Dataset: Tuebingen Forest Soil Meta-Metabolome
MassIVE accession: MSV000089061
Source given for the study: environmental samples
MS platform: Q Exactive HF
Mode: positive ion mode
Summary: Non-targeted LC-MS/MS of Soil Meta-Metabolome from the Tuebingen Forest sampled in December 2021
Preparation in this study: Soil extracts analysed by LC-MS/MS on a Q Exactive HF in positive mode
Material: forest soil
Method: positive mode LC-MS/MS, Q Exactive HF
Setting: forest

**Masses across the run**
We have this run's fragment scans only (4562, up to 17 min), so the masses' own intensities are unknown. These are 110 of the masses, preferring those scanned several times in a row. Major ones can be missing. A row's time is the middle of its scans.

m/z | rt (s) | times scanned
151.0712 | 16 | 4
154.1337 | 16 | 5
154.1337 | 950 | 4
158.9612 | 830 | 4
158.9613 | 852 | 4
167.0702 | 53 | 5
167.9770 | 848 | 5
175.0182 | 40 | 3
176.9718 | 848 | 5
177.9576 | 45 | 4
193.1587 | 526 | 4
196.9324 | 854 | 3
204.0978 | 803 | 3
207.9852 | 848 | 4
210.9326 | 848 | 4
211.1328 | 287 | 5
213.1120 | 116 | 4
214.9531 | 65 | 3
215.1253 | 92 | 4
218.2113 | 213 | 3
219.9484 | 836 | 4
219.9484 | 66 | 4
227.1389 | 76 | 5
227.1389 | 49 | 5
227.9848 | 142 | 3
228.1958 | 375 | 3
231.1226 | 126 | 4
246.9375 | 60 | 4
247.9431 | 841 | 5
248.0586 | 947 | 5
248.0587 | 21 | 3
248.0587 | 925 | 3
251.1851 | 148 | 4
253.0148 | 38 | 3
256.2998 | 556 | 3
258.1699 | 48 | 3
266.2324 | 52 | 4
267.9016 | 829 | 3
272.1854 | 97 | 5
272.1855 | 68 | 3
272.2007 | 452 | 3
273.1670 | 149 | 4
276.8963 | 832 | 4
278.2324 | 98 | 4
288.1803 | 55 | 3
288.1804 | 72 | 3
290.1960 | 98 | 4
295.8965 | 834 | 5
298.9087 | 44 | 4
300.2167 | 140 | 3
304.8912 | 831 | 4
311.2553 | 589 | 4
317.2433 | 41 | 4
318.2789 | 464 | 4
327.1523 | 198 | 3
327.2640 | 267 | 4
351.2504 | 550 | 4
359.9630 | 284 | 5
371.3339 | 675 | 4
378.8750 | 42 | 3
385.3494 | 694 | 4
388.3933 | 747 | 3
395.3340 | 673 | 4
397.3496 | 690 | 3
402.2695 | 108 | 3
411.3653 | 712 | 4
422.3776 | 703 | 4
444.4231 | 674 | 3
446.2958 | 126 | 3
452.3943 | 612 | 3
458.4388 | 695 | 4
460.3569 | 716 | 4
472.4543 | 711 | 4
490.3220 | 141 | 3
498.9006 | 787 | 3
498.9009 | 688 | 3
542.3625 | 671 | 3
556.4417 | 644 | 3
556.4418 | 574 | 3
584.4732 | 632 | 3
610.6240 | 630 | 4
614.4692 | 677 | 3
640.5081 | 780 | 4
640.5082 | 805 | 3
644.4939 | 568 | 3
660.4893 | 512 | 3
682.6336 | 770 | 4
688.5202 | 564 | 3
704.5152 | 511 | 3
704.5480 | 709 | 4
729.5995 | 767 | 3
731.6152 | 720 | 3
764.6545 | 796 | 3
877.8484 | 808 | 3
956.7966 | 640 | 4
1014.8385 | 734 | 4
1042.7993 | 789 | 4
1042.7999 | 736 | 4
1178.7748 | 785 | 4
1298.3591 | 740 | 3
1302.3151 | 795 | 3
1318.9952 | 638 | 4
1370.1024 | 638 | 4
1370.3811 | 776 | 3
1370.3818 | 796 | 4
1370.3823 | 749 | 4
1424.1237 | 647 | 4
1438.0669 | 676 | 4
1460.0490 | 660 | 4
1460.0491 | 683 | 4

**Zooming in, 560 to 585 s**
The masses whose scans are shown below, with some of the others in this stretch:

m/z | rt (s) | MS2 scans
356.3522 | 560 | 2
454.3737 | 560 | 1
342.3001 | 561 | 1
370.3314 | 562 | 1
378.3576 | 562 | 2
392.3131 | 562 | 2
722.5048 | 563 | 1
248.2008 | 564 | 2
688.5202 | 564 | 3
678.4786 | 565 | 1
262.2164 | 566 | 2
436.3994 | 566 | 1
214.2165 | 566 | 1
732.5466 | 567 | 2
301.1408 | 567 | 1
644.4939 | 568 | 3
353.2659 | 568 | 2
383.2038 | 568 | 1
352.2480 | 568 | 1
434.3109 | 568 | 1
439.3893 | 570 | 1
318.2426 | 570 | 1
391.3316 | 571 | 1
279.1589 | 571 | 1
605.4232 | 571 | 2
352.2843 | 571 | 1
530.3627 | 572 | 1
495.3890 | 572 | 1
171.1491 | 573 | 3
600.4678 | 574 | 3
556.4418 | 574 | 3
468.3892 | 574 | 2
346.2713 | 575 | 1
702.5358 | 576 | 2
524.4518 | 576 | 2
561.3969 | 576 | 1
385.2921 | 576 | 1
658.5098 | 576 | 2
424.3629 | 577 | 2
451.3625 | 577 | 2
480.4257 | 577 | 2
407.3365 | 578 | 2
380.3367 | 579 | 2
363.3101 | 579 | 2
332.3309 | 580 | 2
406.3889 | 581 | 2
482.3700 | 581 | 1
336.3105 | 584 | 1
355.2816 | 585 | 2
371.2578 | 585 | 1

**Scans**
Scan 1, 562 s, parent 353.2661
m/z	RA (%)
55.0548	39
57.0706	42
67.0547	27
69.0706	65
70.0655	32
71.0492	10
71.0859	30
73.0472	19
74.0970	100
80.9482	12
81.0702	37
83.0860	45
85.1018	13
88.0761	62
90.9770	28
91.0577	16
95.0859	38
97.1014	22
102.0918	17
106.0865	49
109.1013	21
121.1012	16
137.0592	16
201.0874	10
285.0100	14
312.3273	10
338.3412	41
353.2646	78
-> By mass alone: 121.1012 C9H13+, 109.1013 C8H13+, 106.0865 C4H12NO2+, 102.0918 C5H12NO+, 97.1014 C7H13+, 95.0859 C7H11+, 88.0761 C4H10NO+, 85.1018 C6H13+, 83.0860 C6H11+, 81.0702 C6H9+, 74.0970 C4H12N+, 71.0859 C5H11+, 71.0492 C4H7O+, 70.0655 C4H8N+, 69.0706 C5H9+, 67.0547 C5H7+, 55.0548 C4H7+. Often a marker: 70.0655 (proline immonium); isomers are possible. No formula scored well. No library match.

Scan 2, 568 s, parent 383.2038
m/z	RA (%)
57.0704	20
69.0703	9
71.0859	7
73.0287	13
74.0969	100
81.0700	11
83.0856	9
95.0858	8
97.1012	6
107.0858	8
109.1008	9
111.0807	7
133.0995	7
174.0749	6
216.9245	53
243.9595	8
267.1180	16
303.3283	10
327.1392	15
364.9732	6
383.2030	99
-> Ion formula C18H32NaO7+; adduct and structure open. This ion alone may not settle the call.

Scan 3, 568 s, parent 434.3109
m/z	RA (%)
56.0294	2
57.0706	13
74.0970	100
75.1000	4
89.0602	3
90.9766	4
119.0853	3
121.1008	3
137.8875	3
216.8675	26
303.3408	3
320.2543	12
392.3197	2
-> Ion formula C22H44NO7+; adduct and structure open. A better scan would help confirm this. Confidence 0.92.
Structure candidates, most likely first:
Agaric Acid, CCCCCCCCCCCCCCCCC(C(=O)O)C(O)(CC(=O)O)C(=O)O as [M+NH4]+: 0.07
CCCCCCCCCCCCCCCC(=O)NC(=O)C(O)C(O)C(O)C(O)CO as [M+H]+: 0.03
none of these: 0.90
Peak assignments:
m/z 57.0706 C4H9+
m/z 74.0970 C4H12N+

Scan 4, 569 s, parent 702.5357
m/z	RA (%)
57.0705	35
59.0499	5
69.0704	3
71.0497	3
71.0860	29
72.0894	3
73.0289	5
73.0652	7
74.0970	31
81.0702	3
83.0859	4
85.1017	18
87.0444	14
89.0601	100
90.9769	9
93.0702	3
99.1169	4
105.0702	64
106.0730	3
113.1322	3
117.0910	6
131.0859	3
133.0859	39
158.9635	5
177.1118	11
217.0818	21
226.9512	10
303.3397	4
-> Ion formula C35H76NO12+; adduct and structure open. Confidence 0.98. Likely class: Organooxygen compounds.
Peak assignments:
m/z 57.0705 C4H9+
m/z 59.0499 C3H7O+
m/z 71.0860 C5H11+
m/z 73.0289 C3H5O2+
m/z 73.0652 C4H9O+
m/z 85.1017 C6H13+
m/z 87.0444 C4H7O2+
m/z 89.0601 C4H9O2+
m/z 105.0702 C8H9+
m/z 117.0910 C6H13O2+
m/z 133.0859 C6H13O3+
m/z 177.1118 C8H17O4+

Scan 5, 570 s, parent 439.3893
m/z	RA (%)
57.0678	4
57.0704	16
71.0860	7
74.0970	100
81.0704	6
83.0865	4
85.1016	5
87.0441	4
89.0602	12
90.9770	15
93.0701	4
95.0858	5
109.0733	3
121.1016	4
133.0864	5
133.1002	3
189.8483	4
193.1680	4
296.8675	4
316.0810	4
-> Ion formula probably C26H51N2O3+. Confidence 0.51.
Peak assignments:
m/z 57.0704 C4H9+
m/z 71.0860 C5H11+
m/z 74.0970 C4H12N+
m/z 81.0704 C6H9+
m/z 85.1016 C6H13+
m/z 87.0441 C4H7O2+
m/z 95.0858 C7H11+

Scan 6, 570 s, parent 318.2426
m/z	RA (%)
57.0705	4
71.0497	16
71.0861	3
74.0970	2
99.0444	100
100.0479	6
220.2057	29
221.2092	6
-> Ion formula C20H32NO2+; adduct and structure open. Confidence 0.97.
Peak assignments:
m/z 71.0497 C4H7O+
m/z 99.0444 C5H7O2+
m/z 220.2057 C15H26N+ (C5H6O2 lost)

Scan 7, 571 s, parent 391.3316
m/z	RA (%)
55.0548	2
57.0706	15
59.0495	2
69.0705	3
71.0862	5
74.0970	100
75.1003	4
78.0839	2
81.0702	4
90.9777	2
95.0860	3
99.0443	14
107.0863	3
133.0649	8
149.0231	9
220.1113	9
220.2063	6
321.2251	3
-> Ion formula C24H43N2O2+; adduct and structure open. This ion alone may not settle the call. Confidence 0.90.
Peak assignments:
m/z 57.0706 C4H9+
m/z 71.0862 C5H11+
m/z 74.0970 C4H12N+
m/z 99.0443 C5H7O2+
m/z 133.0649 C9H9O+
m/z 220.2063 C15H26N+

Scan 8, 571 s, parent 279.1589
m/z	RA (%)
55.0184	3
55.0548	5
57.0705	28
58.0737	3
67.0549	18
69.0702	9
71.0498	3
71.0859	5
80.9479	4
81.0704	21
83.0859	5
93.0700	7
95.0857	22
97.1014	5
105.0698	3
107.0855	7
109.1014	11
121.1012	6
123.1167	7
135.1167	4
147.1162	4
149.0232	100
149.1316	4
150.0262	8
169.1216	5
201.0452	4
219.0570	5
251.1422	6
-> Tentatively Dibutyl phthalate, CCCCOC(=O)c1ccccc1C(=O)OCCCC or a related isomer (C16H22O4, [M+H]+). Confidence 0.65. Likely class: Benzene and substituted derivatives.
Peak assignments:
m/z 55.0548 C4H7+
m/z 57.0705 C4H9+
m/z 67.0549 C5H7+
m/z 69.0702 C5H9+
m/z 71.0859 C5H11+
m/z 81.0704 C6H9+
m/z 83.0859 C6H11+
m/z 93.0700 C7H9+
m/z 95.0857 C7H11+
m/z 97.1014 C7H13+
m/z 107.0855 C8H11+
m/z 109.1014 C8H13+
m/z 121.1012 C9H13+
m/z 123.1167 C9H15+
m/z 149.0232 C8H5O3+

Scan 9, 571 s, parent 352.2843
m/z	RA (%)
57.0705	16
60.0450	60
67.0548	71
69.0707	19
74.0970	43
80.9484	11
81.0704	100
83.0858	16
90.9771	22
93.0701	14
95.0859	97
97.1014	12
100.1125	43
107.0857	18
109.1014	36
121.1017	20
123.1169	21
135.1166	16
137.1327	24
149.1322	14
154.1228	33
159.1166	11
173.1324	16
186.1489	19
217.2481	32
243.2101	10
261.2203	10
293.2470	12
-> Ion formula C21H38NO3+; adduct and structure open. Confidence 0.99.
Peak assignments:
m/z 57.0705 C4H9+
m/z 60.0450 C2H6NO+
m/z 67.0548 C5H7+
m/z 69.0707 C5H9+
m/z 74.0970 C4H12N+
m/z 81.0704 C6H9+
m/z 83.0858 C6H11+
m/z 93.0701 C7H9+
m/z 95.0859 C7H11+
m/z 97.1014 C7H13+
m/z 100.1125 C6H14N+
m/z 107.0857 C8H11+
m/z 109.1014 C8H13+
m/z 121.1017 C9H13+
m/z 123.1169 C9H15+
m/z 135.1166 C10H15+
m/z 137.1327 C10H17+
m/z 149.1322 C11H17+
m/z 154.1228 C9H16NO+
m/z 159.1166 C12H15+
m/z 173.1324 C13H17+
m/z 186.1489 C10H20NO2+

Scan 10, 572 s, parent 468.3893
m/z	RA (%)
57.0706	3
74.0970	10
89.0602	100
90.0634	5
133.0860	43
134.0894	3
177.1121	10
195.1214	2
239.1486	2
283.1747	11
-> Ion C24H54NO7+, likely [M+NH4]+ of C24H50O7; structure open. Confidence 0.81. Likely class: Organooxygen compounds.
Structure candidates for C24H50O7 [M+NH4]+, most likely first:
Hexaethylene glycol monododecyl ether, CCCCCCCCCCCCOCCOCCOCCOCCOCCOCCO: 0.18
CCCCCCCCCCC(C)OCCOCCOCCOCCOCCOCCO (in silico): 0.06
CCCCCCCC(CCCC)OCCOCCOCCOCCOCCOCCO: 0.06
CCCCCCCCCC(CC)OCCOCCOCCOCCOCCOCCO (in silico): 0.03
none of these: 0.67

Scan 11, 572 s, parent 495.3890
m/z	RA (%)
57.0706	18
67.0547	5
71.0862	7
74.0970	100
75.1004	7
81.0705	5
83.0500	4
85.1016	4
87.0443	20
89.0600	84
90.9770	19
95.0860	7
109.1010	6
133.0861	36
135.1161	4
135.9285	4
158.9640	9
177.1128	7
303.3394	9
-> Ion C26H55O8+, likely [M+H]+ of C26H54O8; structure open. Confidence 0.90. Likely class: Organooxygen compounds.
Structure candidates for C26H54O8 [M+H]+, most likely first:
Dodecylheptaglycol, CCCCCCCCCCCCOCCOCCOCCOCCOCCOCCOCCO: 0.48
none of these: 0.52
Peak assignments:
m/z 57.0706 C4H9+
m/z 67.0547 C5H7+
m/z 71.0862 C5H11+
m/z 81.0705 C6H9+
m/z 85.1016 C6H13+
m/z 87.0443 C4H7O2+
m/z 89.0600 C4H9O2+
m/z 95.0860 C7H11+
m/z 109.1010 C8H13+
m/z 133.0861 C6H13O3+
m/z 177.1128 C8H17O4+

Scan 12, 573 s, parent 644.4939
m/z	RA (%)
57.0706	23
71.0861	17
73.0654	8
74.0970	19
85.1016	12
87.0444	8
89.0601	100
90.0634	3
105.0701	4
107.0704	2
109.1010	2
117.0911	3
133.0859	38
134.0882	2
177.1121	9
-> Tentatively CCCCCCCCCCCCOCCOCCOCCOCCOCCOCCOCCOCCOCCOCCO or a related isomer (C32H66O11, [M+NH4]+). Confidence 0.53. Likely class: Organooxygen compounds.
Peak assignments:
m/z 57.0706 C4H9+
m/z 71.0861 C5H11+
m/z 73.0654 C4H9O+
m/z 85.1016 C6H13+
m/z 87.0444 C4H7O2+
m/z 89.0601 C4H9O2+
m/z 105.0701 C8H9+
m/z 133.0859 C6H13O3+
m/z 177.1121 C8H17O4+

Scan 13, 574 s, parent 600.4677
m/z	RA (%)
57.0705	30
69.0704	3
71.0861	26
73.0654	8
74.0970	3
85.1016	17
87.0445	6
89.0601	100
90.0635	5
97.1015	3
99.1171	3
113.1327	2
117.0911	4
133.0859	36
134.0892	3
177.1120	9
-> C30H62O10, seen as [M+NH4]+. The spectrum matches Polidocanol, CCCCCCCCCCCCOCCOCCOCCOCCOCCOCCOCCOCCOCCO (MSI level 2). Chain isomers are possible. Class: Organic oxygen compounds > Organooxygen compounds.
Peak assignments:
m/z 57.0705 C4H9+
m/z 69.0704 C5H9+
m/z 71.0861 C5H11+
m/z 73.0654 C4H9O+
m/z 85.1016 C6H13+
m/z 87.0445 C4H7O2+
m/z 89.0601 C4H9O2+
m/z 97.1015 C7H13+
m/z 99.1171 C7H15+
m/z 113.1327 C8H17+
m/z 117.0911 C6H13O2+
m/z 133.0859 C6H13O3+
m/z 177.1120 C8H17O4+

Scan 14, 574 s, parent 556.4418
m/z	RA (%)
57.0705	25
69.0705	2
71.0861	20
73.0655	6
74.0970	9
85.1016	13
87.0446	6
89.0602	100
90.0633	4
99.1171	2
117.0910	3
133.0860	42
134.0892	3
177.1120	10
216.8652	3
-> [M+NH4]+ of C28H58O9; probably Octaethylene glycol monododecyl ether, CCCCCCCCCCCCOCCOCCOCCOCCOCCOCCOCCOCCO or a near isomer. Confidence 0.74. Likely class: Organooxygen compounds.
Peak assignments:
m/z 57.0705 C4H9+
m/z 71.0861 C5H11+
m/z 73.0655 C4H9O+
m/z 85.1016 C6H13+
m/z 87.0446 C4H7O2+
m/z 89.0602 C4H9O2+
m/z 133.0860 C6H13O3+
m/z 177.1120 C8H17O4+

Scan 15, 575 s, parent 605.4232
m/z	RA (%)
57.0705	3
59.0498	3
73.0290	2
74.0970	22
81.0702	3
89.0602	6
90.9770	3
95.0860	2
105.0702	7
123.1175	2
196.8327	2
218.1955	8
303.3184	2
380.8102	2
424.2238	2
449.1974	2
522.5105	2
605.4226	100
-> Elutes with scan 13, and the two masses fit one molecule, C30H62O10, as [M+NH4]+ there and [M+Na]+ here. So this ion is probably C30H62NaO10+.

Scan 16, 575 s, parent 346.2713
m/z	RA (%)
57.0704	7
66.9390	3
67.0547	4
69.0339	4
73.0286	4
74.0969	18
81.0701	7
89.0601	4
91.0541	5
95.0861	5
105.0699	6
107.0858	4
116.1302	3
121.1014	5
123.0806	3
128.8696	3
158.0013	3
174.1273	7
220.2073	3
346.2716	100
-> By mass alone: 123.0806 C8H11O+, 121.1014 C9H13+, 107.0858 C8H11+, 105.0699 C8H9+, 95.0861 C7H11+, 91.0541 C7H7+, 89.0601 C4H9O2+, 81.0701 C6H9+, 74.0969 C4H12N+, 73.0286 C3H5O2+, 69.0339 C4H5O+, 67.0547 C5H7+, 57.0704 C4H9+. Often a marker: 91.0541 (benzyl or tropylium), 89.0601 (polyethylene glycol unit); isomers are possible. No formula scored well. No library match.

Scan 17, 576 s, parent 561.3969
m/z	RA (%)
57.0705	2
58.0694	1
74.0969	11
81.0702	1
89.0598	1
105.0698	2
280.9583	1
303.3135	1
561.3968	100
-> Appears at about the same time as scan 14, and the two masses fit one molecule, C28H58O9, as [M+NH4]+ there and [M+Na]+ here. That would make the ion C28H58NaO9+.

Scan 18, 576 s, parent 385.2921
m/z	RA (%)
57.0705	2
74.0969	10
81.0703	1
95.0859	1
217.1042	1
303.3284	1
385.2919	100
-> Ion formula probably C20H42NaO5+. This ion alone may not settle the call.

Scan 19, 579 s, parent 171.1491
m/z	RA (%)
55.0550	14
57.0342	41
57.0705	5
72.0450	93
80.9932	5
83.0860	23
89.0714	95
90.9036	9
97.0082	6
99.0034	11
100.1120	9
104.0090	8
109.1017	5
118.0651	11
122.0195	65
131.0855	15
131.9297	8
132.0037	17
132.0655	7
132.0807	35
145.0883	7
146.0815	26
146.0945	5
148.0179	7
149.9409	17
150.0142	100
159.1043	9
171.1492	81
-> Ion C9H19N2O+, likely [M+H]+ of C9H18N2O; structure open.

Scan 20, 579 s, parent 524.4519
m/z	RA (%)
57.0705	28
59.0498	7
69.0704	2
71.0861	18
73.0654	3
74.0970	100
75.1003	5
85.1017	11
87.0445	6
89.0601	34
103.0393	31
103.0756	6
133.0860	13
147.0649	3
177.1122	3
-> Ion formula C28H62NO7+; adduct and structure open. Confidence 0.96. Likely class: Organooxygen compounds. A better scan would help confirm this.
Peak assignments:
m/z 57.0705 C4H9+
m/z 59.0498 C3H7O+
m/z 71.0861 C5H11+
m/z 85.1017 C6H13+
m/z 87.0445 C4H7O2+
m/z 103.0393 C4H7O3+
m/z 103.0756 C5H11O2+

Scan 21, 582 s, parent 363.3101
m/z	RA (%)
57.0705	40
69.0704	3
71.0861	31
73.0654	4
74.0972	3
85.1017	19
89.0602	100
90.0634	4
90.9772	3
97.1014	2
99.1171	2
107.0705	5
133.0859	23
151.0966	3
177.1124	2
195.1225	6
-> [M+H]+ of 3,6,9,12-Tetraoxatetracosan-1-ol (C20H42O5); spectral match. CCCCCCCCCCCCOCCOCCOCCOCCO Chain, branch and double-bond positions are not determined.
Peak assignments:
m/z 57.0705 C4H9+
m/z 69.0704 C5H9+
m/z 71.0861 C5H11+
m/z 73.0654 C4H9O+
m/z 85.1017 C6H13+
m/z 97.1014 C7H13+
m/z 99.1171 C7H15+
m/z 107.0705 C4H11O3+
m/z 151.0966 C6H15O4+
m/z 195.1225 C8H19O5+

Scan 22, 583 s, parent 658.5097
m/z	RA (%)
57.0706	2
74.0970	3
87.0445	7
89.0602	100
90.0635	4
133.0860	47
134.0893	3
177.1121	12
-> Ion C33H72NO11+, likely [M+NH4]+ of C33H68O11; structure open. Confidence 0.77. Likely class: Organooxygen compounds.
Structure candidates for C33H68O11 [M+NH4]+, most likely first:
C13-Alcohol-10-ethoxylate, CCCCCCCCCCCCCOCCOCCOCCOCCOCCOCCOCCOCCOCCOCCO: 0.23
CCCCCCCCCCCC(C)OCCOCCOCCOCCOCCOCCOCCOCCOCCOCCO: 0.20
CC(C)CCCCCCCCCCOCCOCCOCCOCCOCCOCCOCCOCCOCCOCCO: 0.05
none of these: 0.52
Peak assignments:
m/z 87.0445 C4H7O2+
m/z 89.0602 C4H9O2+
m/z 133.0860 C6H13O3+
m/z 177.1121 C8H17O4+

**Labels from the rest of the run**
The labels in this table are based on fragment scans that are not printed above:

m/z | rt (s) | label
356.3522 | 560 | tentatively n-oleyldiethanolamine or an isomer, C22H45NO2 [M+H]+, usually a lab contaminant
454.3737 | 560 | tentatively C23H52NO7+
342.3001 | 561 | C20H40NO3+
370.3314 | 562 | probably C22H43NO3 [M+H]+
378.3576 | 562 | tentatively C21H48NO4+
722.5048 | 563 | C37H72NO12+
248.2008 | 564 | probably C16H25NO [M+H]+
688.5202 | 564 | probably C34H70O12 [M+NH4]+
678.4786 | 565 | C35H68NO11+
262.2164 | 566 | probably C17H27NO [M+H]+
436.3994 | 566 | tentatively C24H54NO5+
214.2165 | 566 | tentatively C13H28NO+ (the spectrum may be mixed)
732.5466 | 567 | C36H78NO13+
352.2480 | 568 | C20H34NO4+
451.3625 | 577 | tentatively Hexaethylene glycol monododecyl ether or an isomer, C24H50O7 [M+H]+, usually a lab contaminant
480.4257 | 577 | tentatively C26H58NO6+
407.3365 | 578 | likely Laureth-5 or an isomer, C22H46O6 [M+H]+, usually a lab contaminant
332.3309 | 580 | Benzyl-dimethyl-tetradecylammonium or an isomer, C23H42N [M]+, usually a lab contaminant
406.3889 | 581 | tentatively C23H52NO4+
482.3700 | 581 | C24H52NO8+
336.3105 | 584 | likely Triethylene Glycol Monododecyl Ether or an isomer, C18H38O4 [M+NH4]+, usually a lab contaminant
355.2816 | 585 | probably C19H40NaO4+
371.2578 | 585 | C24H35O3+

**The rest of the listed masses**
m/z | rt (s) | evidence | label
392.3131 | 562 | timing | probably [M+Na]+ of the molecule that gives 370.3314 (C22H43NO3)
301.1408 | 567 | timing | probably [M+Na]+ of the molecule that gives 279.1589 (tentatively Dibutyl phthalate or an isomer), usually a lab contaminant
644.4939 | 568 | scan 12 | tentatively CCCCCCCCCCCCOCCOCCOCCOCCOCCOCCOCCOCCOCCOCCO or an isomer, C32H66O11 [M+NH4]+, usually a lab contaminant
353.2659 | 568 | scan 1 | not assigned
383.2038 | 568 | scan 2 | probably C18H32NaO7+
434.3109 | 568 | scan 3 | probably C22H44NO7+
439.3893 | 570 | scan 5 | tentatively C26H51N2O3+
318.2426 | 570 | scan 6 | C20H32NO2+
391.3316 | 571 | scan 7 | probably C24H43N2O2+
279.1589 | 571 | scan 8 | tentatively Dibutyl phthalate or an isomer, C16H22O4 [M+H]+, usually a lab contaminant
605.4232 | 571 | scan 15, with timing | probably [M+Na]+ of the molecule that gives 600.4678 (putatively Polidocanol or an isomer), usually a lab contaminant
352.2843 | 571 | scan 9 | C21H38NO3+
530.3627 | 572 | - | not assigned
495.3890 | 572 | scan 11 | probably C26H54O8 [M+H]+, in a PEG-type series, so probably a contaminant
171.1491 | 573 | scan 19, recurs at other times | probably C9H18N2O [M+H]+ (perhaps background, or a peak's tail)
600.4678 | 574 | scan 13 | putatively Polidocanol or an isomer, C30H62O10 [M+NH4]+, usually a lab contaminant
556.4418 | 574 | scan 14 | likely Octaethylene glycol monododecyl ether or an isomer, C28H58O9 [M+NH4]+, usually a lab contaminant
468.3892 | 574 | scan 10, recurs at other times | probably C24H50O7 [M+NH4]+ (perhaps background, or a peak's tail)
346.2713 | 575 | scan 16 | not assigned
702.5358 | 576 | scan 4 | C35H76NO12+
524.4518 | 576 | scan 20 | probably C28H62NO7+
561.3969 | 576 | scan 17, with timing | probably [M+Na]+ of the molecule that gives 556.4418 (likely Octaethylene glycol monododecyl ether or an isomer), usually a lab contaminant
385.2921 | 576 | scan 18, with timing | probably [M+Na]+ of the molecule that gives 363.3101 (putatively 3,6,9,12-Tetraoxatetracosan-1-ol or an isomer), usually a lab contaminant
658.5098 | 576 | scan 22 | probably C33H68O11 [M+NH4]+
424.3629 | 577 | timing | probably [M+NH4]+ of the molecule that gives 407.3365 (likely Laureth-5 or an isomer), usually a lab contaminant
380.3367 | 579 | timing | probably [M+NH4]+ of the molecule that gives 363.3101 (putatively 3,6,9,12-Tetraoxatetracosan-1-ol or an isomer), usually a lab contaminant
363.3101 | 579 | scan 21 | putatively 3,6,9,12-Tetraoxatetracosan-1-ol or an isomer, C20H42O5 [M+H]+, usually a lab contaminant

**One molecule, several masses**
- At 562 s, 2 masses probably come from one molecule, C22H43NO3: 370.3314 [M+H]+ and 392.3131 [M+Na]+.
- At 571 s, 2 masses probably come from one molecule, tentatively Dibutyl phthalate or an isomer (C16H22O4), usually a lab contaminant: 279.1589 [M+H]+ and 301.1408 [M+Na]+.
- At 574 s, 2 masses probably come from one molecule, putatively Polidocanol or an isomer (C30H62O10), usually a lab contaminant: 600.4678 [M+NH4]+ and 605.4232 [M+Na]+.
- At 574 s, 2 masses probably come from one molecule, likely Octaethylene glycol monododecyl ether or an isomer (C28H58O9), usually a lab contaminant: 556.4418 [M+NH4]+ and 561.3969 [M+Na]+.
- At 578 s, 2 masses probably come from one molecule, likely Laureth-5 or an isomer (C22H46O6), usually a lab contaminant: 407.3365 [M+H]+ and 424.3629 [M+NH4]+.
- At 579 s, 3 masses probably come from one molecule, putatively 3,6,9,12-Tetraoxatetracosan-1-ol or an isomer (C20H42O5), usually a lab contaminant: 363.3101 [M+H]+, 385.2921 [M+Na]+ and 380.3367 [M+NH4]+.